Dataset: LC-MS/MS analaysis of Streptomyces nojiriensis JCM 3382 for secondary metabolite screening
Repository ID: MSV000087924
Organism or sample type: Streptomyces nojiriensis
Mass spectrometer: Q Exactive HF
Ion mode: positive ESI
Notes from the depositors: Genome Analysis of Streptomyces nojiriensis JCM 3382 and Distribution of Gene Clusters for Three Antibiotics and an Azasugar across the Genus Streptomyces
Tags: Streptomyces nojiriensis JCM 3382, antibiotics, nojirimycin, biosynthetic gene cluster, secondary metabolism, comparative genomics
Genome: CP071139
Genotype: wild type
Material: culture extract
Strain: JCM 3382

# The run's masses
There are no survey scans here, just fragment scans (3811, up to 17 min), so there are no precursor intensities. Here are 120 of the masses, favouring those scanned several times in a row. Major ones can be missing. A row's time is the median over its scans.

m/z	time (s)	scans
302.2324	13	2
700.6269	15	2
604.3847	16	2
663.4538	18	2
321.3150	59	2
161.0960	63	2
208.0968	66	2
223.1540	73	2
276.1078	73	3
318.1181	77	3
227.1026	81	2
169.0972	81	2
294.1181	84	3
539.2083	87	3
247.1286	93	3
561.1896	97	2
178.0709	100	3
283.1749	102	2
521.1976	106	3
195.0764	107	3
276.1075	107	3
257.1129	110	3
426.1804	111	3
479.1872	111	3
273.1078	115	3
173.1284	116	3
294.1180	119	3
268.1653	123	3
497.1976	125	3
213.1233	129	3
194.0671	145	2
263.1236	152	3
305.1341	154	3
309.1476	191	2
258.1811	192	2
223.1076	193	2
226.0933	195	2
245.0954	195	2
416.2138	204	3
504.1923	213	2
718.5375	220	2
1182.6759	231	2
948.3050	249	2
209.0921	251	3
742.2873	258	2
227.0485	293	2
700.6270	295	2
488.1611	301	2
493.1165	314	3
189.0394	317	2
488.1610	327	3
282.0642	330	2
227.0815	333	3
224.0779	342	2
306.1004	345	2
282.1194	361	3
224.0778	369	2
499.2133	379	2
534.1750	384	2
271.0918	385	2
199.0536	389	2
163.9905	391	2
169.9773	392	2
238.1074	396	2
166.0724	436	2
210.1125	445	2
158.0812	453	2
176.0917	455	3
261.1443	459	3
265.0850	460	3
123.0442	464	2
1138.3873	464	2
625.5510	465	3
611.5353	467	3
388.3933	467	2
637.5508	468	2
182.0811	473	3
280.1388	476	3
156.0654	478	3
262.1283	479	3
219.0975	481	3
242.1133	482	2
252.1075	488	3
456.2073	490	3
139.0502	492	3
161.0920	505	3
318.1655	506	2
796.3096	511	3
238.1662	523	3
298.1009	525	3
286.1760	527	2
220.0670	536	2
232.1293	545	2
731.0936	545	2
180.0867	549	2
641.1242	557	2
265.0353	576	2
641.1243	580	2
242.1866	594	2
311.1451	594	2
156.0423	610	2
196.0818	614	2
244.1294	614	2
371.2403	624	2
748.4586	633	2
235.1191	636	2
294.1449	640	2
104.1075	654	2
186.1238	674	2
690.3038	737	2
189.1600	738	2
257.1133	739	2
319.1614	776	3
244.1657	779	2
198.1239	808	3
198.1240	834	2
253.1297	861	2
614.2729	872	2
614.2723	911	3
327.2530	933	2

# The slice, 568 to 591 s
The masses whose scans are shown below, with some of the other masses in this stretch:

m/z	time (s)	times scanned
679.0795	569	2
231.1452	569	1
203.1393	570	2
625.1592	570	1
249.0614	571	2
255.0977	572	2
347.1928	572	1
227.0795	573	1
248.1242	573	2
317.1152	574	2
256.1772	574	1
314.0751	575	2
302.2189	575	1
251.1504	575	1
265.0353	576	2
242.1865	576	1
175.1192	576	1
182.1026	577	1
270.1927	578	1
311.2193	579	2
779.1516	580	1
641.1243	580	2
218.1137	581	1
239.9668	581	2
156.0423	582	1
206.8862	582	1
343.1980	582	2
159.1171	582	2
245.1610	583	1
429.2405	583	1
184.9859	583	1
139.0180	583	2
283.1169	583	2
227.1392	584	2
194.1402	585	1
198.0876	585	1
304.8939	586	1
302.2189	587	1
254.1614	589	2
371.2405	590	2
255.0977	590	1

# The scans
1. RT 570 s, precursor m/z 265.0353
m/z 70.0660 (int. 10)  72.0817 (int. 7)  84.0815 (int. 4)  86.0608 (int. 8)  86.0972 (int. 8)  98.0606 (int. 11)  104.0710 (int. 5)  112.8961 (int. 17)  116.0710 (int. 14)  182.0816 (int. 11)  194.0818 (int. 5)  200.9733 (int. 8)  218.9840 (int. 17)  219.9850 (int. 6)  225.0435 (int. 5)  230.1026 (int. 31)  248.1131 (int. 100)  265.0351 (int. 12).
Fragments with one fitting formula: 116.0710 C5H10NO2+, 104.0710 C4H10NO2+, 86.0608 C4H8NO+.

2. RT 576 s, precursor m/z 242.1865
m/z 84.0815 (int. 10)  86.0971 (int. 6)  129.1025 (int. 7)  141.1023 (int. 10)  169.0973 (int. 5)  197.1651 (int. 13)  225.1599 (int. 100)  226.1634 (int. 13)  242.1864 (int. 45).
Ion C12H24N3O2+, likely [M+H]+ of C12H23N3O2; structure open.
Possible structures for C12H23N3O2 [M+H]+ (probability):
  3-(4-aminobutyl)-6-(2-methylpropyl)piperazine-2,5-dione, CC(C)CC1NC(=O)C(CCCCN)NC1=O: 40%
  3-(4-aminobutyl)-6-[(2S)-butan-2-yl]piperazine-2,5-dione, CCC(C)C1NC(=O)C(CCCCN)NC1=O (in silico): 10%
  something else: 50%
Peak assignments:
  242.1864 = C12H24N3O2+ (precursor)
  225.1599 = C12H21N2O2+ (loss of NH3)
  197.1651 = C11H21N2O+ (loss of CH3NO)
  169.0973 = C8H13N2O2+ (loss of C4H11N)
  141.1023 = C7H13N2O+
  129.1025 = C6H13N2O+
  86.0971 = C5H12N+
  84.0815 = C5H10N+

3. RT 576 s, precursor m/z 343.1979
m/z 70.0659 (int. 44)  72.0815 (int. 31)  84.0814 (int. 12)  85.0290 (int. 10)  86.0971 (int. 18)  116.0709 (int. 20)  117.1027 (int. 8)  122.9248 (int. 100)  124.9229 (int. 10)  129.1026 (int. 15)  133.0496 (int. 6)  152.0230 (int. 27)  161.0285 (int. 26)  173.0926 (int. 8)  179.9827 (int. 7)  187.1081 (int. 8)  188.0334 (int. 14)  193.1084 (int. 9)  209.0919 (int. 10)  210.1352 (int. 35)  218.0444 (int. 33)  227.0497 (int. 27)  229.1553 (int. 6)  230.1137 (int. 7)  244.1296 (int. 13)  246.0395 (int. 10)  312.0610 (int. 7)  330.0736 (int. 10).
Fragments with one fitting formula: 173.0926 C7H13N2O3+, 129.1026 C6H13N2O+, 117.1027 C5H13N2O+, 116.0709 C5H10NO2+, 86.0971 C5H12N+, 85.0290 C4H5O2+, 84.0814 C5H10N+. Often a marker: 86.0971 (leucine or isoleucine immonium); isomers are possible.

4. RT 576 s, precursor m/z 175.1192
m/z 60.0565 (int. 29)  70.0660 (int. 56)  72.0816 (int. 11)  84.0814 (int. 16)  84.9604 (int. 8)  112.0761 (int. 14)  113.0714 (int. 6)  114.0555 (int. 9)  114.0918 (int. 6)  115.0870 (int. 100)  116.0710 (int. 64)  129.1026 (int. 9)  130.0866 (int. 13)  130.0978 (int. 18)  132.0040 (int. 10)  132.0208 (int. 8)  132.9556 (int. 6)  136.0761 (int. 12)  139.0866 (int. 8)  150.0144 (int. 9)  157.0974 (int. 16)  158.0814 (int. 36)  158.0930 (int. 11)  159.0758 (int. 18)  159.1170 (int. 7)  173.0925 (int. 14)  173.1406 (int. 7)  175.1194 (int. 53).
Ion C6H15N4O2+, likely [M+H]+ of C6H14N4O2; structure open.
Possible structures for C6H14N4O2 [M+H]+ (probability):
  Arginine, NC(N)=NCCCC(N)C(=O)O: 34%
  something else: 66%
Peak assignments:
  175.1194 = C6H15N4O2+ (precursor)
  158.0930 = C6H12N3O2+ (loss of NH3)
  130.0978 = C5H12N3O+ (loss of CH3NO)
  116.0710 = C5H10NO2+ (loss of CH5N3)
  115.0870 = C5H11N2O+ (loss of CH4N2O)
  114.0555 = C5H8NO2+ (loss of CH7N3)
  113.0714 = C5H9N2O+ (loss of CH6N2O)
  84.0814 = C5H10N+ (loss of CH5N3O2)
  72.0816 = C4H10N+
  70.0660 = C4H8N+

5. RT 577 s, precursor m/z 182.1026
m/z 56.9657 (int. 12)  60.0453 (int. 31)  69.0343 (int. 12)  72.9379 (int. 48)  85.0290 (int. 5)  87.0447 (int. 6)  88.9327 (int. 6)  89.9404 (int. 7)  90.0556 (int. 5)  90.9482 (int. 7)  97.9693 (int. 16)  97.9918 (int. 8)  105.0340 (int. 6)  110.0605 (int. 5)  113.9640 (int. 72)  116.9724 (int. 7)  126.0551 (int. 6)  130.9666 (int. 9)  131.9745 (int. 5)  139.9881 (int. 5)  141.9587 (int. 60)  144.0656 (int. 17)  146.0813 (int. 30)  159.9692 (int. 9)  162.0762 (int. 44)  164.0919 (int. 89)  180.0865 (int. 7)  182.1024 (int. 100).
Ion C6H16NO5+, likely [M+H]+ of C6H15NO5; structure open.

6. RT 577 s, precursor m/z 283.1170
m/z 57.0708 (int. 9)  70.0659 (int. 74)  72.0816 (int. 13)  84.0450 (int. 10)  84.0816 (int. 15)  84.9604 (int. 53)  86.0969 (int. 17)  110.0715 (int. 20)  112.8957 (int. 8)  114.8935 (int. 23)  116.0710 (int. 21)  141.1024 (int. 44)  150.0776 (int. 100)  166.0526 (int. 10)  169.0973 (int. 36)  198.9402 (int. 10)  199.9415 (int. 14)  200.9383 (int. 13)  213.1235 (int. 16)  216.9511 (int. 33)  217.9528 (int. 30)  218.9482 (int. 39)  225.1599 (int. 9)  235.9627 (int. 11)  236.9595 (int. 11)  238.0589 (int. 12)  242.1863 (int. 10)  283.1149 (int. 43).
Neutral losses: C2H7N to 238.0589. Fragments with one fitting formula: 150.0776 C6H8N5+, 141.1024 C7H13N2O+, 116.0710 C5H10NO2+, 110.0715 C5H8N3+, 86.0969 C5H12N+, 84.0450 C4H6NO+. Often a marker: 110.0715 (histidine immonium), 86.0969 (leucine or isoleucine immonium); isomers are possible.

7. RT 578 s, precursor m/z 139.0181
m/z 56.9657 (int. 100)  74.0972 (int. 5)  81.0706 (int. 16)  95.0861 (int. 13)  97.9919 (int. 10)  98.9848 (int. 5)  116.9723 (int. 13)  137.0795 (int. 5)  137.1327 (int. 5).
No confident match or formula.

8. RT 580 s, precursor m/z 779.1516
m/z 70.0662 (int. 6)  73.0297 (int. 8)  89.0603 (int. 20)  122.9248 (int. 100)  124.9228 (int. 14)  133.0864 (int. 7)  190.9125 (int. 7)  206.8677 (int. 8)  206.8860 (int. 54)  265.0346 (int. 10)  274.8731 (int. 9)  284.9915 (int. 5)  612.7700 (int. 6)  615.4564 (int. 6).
Fragments with one fitting formula: 133.0864 C6H13O3+, 89.0603 C4H9O2+. Often a marker: 89.0603 (polyethylene glycol unit); isomers are possible.

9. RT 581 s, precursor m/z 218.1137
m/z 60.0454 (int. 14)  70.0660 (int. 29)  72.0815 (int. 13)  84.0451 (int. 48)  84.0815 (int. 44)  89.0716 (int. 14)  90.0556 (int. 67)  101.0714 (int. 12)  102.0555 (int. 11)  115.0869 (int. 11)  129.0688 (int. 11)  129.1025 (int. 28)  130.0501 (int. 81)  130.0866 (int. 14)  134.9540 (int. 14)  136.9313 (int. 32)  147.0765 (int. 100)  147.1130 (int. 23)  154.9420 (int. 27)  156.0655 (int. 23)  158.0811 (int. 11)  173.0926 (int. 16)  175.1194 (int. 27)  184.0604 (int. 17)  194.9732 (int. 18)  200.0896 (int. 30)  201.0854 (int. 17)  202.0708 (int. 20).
Ion C8H16N3O4+, likely [M+H]+ of C8H15N3O4; structure open. Class: Carboxylic acids and derivatives.
Possible structures for C8H15N3O4 [M+H]+ (probability):
  Alanyl-l-glutamine, CC(N)C(=O)NC(CCC(N)=O)C(=O)O: 26%
  CC(N)C(=O)NC(CCC(=O)O)C(N)=O: 3%
  5-amino-2-(3-aminopropanoylamino)-5-oxopentanoic acid, NCCC(=O)NC(CCC(N)=O)C(=O)O (in silico): 3%
  H-Gln-Ala-OH, CC(NC(=O)C(N)CCC(N)=O)C(=O)O: 3%
  something else: 65%
Peak assignments:
  173.0926 = C7H13N2O3+ (loss of CH3NO)
  158.0811 = C7H12NO3+ (loss of CH4N2O)
  156.0655 = C7H10NO3+ (loss of CH6N2O)
  147.1130 = C6H15N2O2+ (loss of C2HNO2)
  147.0765 = C5H11N2O3+ (loss of C3H5NO)
  130.0866 = C6H12NO2+ (loss of C2H4N2O2)
  130.0501 = C5H8NO3+ (loss of C3H8N2O)
  129.1025 = C6H13N2O+ (loss of C2H3NO3)
  115.0869 = C5H11N2O+
  102.0555 = C4H8NO2+
  101.0714 = C4H9N2O+
  90.0556 = C3H8NO2+
  89.0716 = C3H9N2O+
  84.0815 = C5H10N+
  84.0451 = C4H6NO+
  72.0815 = C4H10N+
  70.0660 = C4H8N+
  60.0454 = C2H6NO+

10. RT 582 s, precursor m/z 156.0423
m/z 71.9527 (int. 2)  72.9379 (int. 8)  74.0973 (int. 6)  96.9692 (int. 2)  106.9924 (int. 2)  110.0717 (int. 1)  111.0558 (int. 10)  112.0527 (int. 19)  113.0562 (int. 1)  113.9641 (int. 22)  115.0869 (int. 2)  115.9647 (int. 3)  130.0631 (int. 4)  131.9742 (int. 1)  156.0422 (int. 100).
Best ion formula, uncertain: C5H11KNO2+. This ion alone may not settle the call.

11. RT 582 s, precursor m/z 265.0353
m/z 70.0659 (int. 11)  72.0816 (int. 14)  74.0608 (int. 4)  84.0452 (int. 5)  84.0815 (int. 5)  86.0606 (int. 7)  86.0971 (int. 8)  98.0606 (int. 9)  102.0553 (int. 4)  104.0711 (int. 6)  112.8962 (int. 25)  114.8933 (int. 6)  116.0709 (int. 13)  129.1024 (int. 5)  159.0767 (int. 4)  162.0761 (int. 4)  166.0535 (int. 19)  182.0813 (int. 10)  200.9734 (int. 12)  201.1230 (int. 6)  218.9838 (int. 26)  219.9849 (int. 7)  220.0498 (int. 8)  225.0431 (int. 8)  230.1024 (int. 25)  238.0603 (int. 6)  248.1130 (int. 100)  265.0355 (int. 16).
Fragments with one fitting formula: 116.0709 C5H10NO2+, 104.0711 C4H10NO2+, 86.0606 C4H8NO+.

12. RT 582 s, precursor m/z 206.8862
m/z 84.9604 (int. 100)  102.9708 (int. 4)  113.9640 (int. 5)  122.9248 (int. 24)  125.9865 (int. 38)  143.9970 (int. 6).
Likely inorganic or metal-containing ion.

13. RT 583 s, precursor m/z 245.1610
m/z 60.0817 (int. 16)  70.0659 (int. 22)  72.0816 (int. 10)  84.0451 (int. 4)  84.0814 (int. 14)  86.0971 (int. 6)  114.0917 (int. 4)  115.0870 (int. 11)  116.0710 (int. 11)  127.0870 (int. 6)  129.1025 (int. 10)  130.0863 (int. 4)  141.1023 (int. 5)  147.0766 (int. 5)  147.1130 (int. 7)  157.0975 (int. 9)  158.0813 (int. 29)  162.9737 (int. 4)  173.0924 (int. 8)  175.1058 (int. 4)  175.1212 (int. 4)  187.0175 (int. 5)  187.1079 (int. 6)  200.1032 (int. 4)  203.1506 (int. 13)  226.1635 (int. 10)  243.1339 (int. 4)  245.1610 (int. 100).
Ion C10H21N4O3+, likely [M+H]+ of C10H20N4O3; structure open. Class: Carboxylic acids and derivatives.
Peak assignments:
  245.1610 = C10H21N4O3+ (precursor)
  203.1506 = C8H19N4O2+ (loss of C2H2O)
  200.1032 = C8H14N3O3+ (loss of C2H7N)
  187.1079 = C8H15N2O3+ (loss of C2H6N2)
  173.0924 = C7H13N2O3+ (loss of C3H8N2)
  158.0813 = C7H12NO3+ (loss of C3H9N3)
  157.0975 = C7H13N2O2+ (loss of C3H8N2O)
  147.1130 = C6H15N2O2+ (loss of C4H6N2O)
  147.0766 = C5H11N2O3+ (loss of C5H10N2)
  141.1023 = C7H13N2O+
  130.0863 = C6H12NO2+
  129.1025 = C6H13N2O+
  127.0870 = C6H11N2O+
  116.0710 = C5H10NO2+
  115.0870 = C5H11N2O+
  114.0917 = C6H12NO+
  86.0971 = C5H12N+
  84.0814 = C5H10N+
  84.0451 = C4H6NO+
  72.0816 = C4H10N+
  70.0659 = C4H8N+
  60.0817 = C3H10N+

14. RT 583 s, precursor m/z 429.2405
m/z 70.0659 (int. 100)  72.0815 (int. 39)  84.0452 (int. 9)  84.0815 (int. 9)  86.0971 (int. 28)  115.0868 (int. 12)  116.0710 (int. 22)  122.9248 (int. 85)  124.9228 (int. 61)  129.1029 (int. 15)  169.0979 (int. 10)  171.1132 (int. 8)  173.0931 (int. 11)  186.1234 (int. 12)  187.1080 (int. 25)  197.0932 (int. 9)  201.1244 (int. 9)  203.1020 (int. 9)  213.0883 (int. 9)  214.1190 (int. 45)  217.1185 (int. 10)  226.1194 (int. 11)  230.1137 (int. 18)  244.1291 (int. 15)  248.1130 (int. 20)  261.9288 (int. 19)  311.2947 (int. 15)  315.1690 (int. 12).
Fragments with one fitting formula: 173.0931 C7H13N2O3+, 171.1132 C8H15N2O2+, 169.0979 C8H13N2O2+, 129.1029 C6H13N2O+, 116.0710 C5H10NO2+, 115.0868 C5H11N2O+, 86.0971 C5H12N+, 84.0815 C5H10N+. Often a marker: 86.0971 (leucine or isoleucine immonium); isomers are possible.

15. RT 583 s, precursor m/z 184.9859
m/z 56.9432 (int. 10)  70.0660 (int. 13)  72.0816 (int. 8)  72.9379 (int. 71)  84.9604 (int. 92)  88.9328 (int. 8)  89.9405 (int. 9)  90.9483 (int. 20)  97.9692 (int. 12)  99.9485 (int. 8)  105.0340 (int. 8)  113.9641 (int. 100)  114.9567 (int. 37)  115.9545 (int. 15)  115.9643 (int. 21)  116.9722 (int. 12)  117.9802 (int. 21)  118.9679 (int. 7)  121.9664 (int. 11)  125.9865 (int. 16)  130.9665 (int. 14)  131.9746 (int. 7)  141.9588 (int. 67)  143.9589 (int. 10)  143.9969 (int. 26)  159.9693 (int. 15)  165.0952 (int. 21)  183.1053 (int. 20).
Likely inorganic or metal-containing ion.

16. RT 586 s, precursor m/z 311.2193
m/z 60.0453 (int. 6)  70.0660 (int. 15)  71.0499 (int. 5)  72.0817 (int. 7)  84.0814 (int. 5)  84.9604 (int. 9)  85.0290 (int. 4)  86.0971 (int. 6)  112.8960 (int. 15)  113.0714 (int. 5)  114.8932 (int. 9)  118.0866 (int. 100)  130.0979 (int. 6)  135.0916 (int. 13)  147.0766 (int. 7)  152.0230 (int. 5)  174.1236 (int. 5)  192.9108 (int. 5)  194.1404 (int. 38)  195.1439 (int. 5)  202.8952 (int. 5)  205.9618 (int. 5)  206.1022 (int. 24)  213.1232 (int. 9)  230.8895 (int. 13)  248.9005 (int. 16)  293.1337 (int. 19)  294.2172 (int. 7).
Fragments with one fitting formula: 130.0979 C5H12N3O+, 118.0866 C5H12NO2+, 86.0971 C5H12N+.

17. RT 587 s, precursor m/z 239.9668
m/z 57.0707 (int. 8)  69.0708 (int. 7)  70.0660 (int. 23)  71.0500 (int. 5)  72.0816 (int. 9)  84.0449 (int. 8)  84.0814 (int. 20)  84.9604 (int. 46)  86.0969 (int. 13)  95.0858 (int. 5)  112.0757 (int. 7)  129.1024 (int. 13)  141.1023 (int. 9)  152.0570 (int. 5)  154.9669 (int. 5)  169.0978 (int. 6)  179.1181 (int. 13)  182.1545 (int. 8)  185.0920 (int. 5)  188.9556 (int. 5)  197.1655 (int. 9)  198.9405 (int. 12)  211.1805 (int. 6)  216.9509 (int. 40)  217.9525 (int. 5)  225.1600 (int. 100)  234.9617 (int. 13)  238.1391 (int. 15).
Not annotated.

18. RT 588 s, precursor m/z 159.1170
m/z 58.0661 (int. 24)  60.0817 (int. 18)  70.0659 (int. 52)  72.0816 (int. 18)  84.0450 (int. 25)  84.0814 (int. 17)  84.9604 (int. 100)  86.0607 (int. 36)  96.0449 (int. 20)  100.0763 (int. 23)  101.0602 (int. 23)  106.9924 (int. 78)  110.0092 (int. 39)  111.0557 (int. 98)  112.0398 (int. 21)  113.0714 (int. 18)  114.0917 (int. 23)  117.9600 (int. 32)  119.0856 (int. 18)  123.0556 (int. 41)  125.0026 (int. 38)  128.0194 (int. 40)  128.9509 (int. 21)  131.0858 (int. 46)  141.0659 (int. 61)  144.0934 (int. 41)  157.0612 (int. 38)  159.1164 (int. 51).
Neutral losses: C2H4 to 131.0858. Fragments with one fitting formula: 131.0858 C10H11+, 119.0856 C9H11+.

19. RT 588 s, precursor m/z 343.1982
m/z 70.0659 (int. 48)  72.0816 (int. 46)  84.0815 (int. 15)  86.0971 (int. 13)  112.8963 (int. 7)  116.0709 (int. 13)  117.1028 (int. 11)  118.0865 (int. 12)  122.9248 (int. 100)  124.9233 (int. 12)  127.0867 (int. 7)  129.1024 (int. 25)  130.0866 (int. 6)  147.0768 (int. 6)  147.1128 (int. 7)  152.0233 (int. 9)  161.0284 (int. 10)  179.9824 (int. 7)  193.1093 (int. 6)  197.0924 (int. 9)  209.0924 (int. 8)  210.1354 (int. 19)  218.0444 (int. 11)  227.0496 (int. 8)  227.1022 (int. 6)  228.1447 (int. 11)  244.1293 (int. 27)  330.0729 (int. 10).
Fragments with one fitting formula: 147.0768 C5H11N2O3+, 130.0866 C6H12NO2+, 129.1024 C6H13N2O+, 127.0867 C6H11N2O+, 118.0865 C5H12NO2+, 117.1028 C5H13N2O+, 116.0709 C5H10NO2+, 86.0971 C5H12N+, 84.0815 C5H10N+. Often a marker: 84.0815 (lysine or pipecolate immonium); isomers are possible.

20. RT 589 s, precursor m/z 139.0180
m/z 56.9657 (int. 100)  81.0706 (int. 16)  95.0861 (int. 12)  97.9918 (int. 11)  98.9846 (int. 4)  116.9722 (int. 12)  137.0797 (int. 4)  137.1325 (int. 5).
Not annotated.

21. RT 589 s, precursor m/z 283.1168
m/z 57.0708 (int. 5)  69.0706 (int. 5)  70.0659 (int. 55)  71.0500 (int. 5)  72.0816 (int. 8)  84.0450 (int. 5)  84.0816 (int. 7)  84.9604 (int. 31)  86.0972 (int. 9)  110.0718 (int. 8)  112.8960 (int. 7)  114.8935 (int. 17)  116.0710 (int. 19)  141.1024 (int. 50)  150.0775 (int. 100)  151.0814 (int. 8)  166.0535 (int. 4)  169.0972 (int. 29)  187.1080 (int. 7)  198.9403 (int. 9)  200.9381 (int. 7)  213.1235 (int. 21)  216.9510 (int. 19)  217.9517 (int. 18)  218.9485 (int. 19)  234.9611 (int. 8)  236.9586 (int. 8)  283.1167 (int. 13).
Elutes with scan 13, and together they fit one molecule, C10H20N4O3, as [M+H]+ there and [M+K]+ here. Going by this scan only: Fragments with one fitting formula: 150.0775 C6H8N5+, 141.1024 C7H13N2O+, 116.0710 C5H10NO2+, 110.0718 C5H8N3+, 86.0972 C5H12N+.

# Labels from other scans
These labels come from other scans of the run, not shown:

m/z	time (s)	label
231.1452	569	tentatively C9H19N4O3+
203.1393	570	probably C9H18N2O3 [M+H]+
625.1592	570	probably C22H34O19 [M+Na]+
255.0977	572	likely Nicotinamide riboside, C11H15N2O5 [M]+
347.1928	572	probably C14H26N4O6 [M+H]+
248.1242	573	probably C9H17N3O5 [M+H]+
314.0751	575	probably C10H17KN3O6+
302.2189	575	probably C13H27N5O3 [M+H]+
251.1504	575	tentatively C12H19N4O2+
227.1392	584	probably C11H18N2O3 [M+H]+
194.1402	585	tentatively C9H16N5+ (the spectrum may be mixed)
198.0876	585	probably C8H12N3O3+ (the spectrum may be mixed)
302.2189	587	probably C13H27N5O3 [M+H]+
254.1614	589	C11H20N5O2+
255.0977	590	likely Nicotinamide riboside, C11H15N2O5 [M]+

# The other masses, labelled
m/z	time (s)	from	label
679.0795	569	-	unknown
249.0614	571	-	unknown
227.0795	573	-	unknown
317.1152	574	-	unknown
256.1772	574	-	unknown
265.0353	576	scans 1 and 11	unknown
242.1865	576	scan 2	probably C12H23N3O2 [M+H]+
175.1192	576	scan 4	probably C6H14N4O2 [M+H]+
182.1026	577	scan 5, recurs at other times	probably C6H15NO5 [M+H]+ (perhaps background, or a peak's tail)
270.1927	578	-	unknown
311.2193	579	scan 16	unknown
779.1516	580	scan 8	unknown
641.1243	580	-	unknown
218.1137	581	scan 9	probably C8H15N3O4 [M+H]+
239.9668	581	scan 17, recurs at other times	unknown (perhaps background, or a peak's tail)
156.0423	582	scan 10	tentatively C5H11KNO2+
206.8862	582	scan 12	probably an inorganic or metal-containing ion
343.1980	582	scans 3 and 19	unknown
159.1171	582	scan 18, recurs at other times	unknown (perhaps background, or a peak's tail)
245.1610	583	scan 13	probably C10H20N4O3 [M+H]+
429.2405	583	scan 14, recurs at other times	unknown (perhaps background, or a peak's tail)
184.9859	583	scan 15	probably an inorganic or metal-containing ion
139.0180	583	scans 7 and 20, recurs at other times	unknown (perhaps background, or a peak's tail)
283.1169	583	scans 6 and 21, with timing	probably [M+K]+ of the molecule that gives 245.1610 (C10H20N4O3)
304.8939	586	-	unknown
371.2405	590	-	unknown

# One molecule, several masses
- At 583 s, 2 masses probably come from one molecule, C10H20N4O3: 245.1610 [M+H]+ and 283.1169 [M+K]+.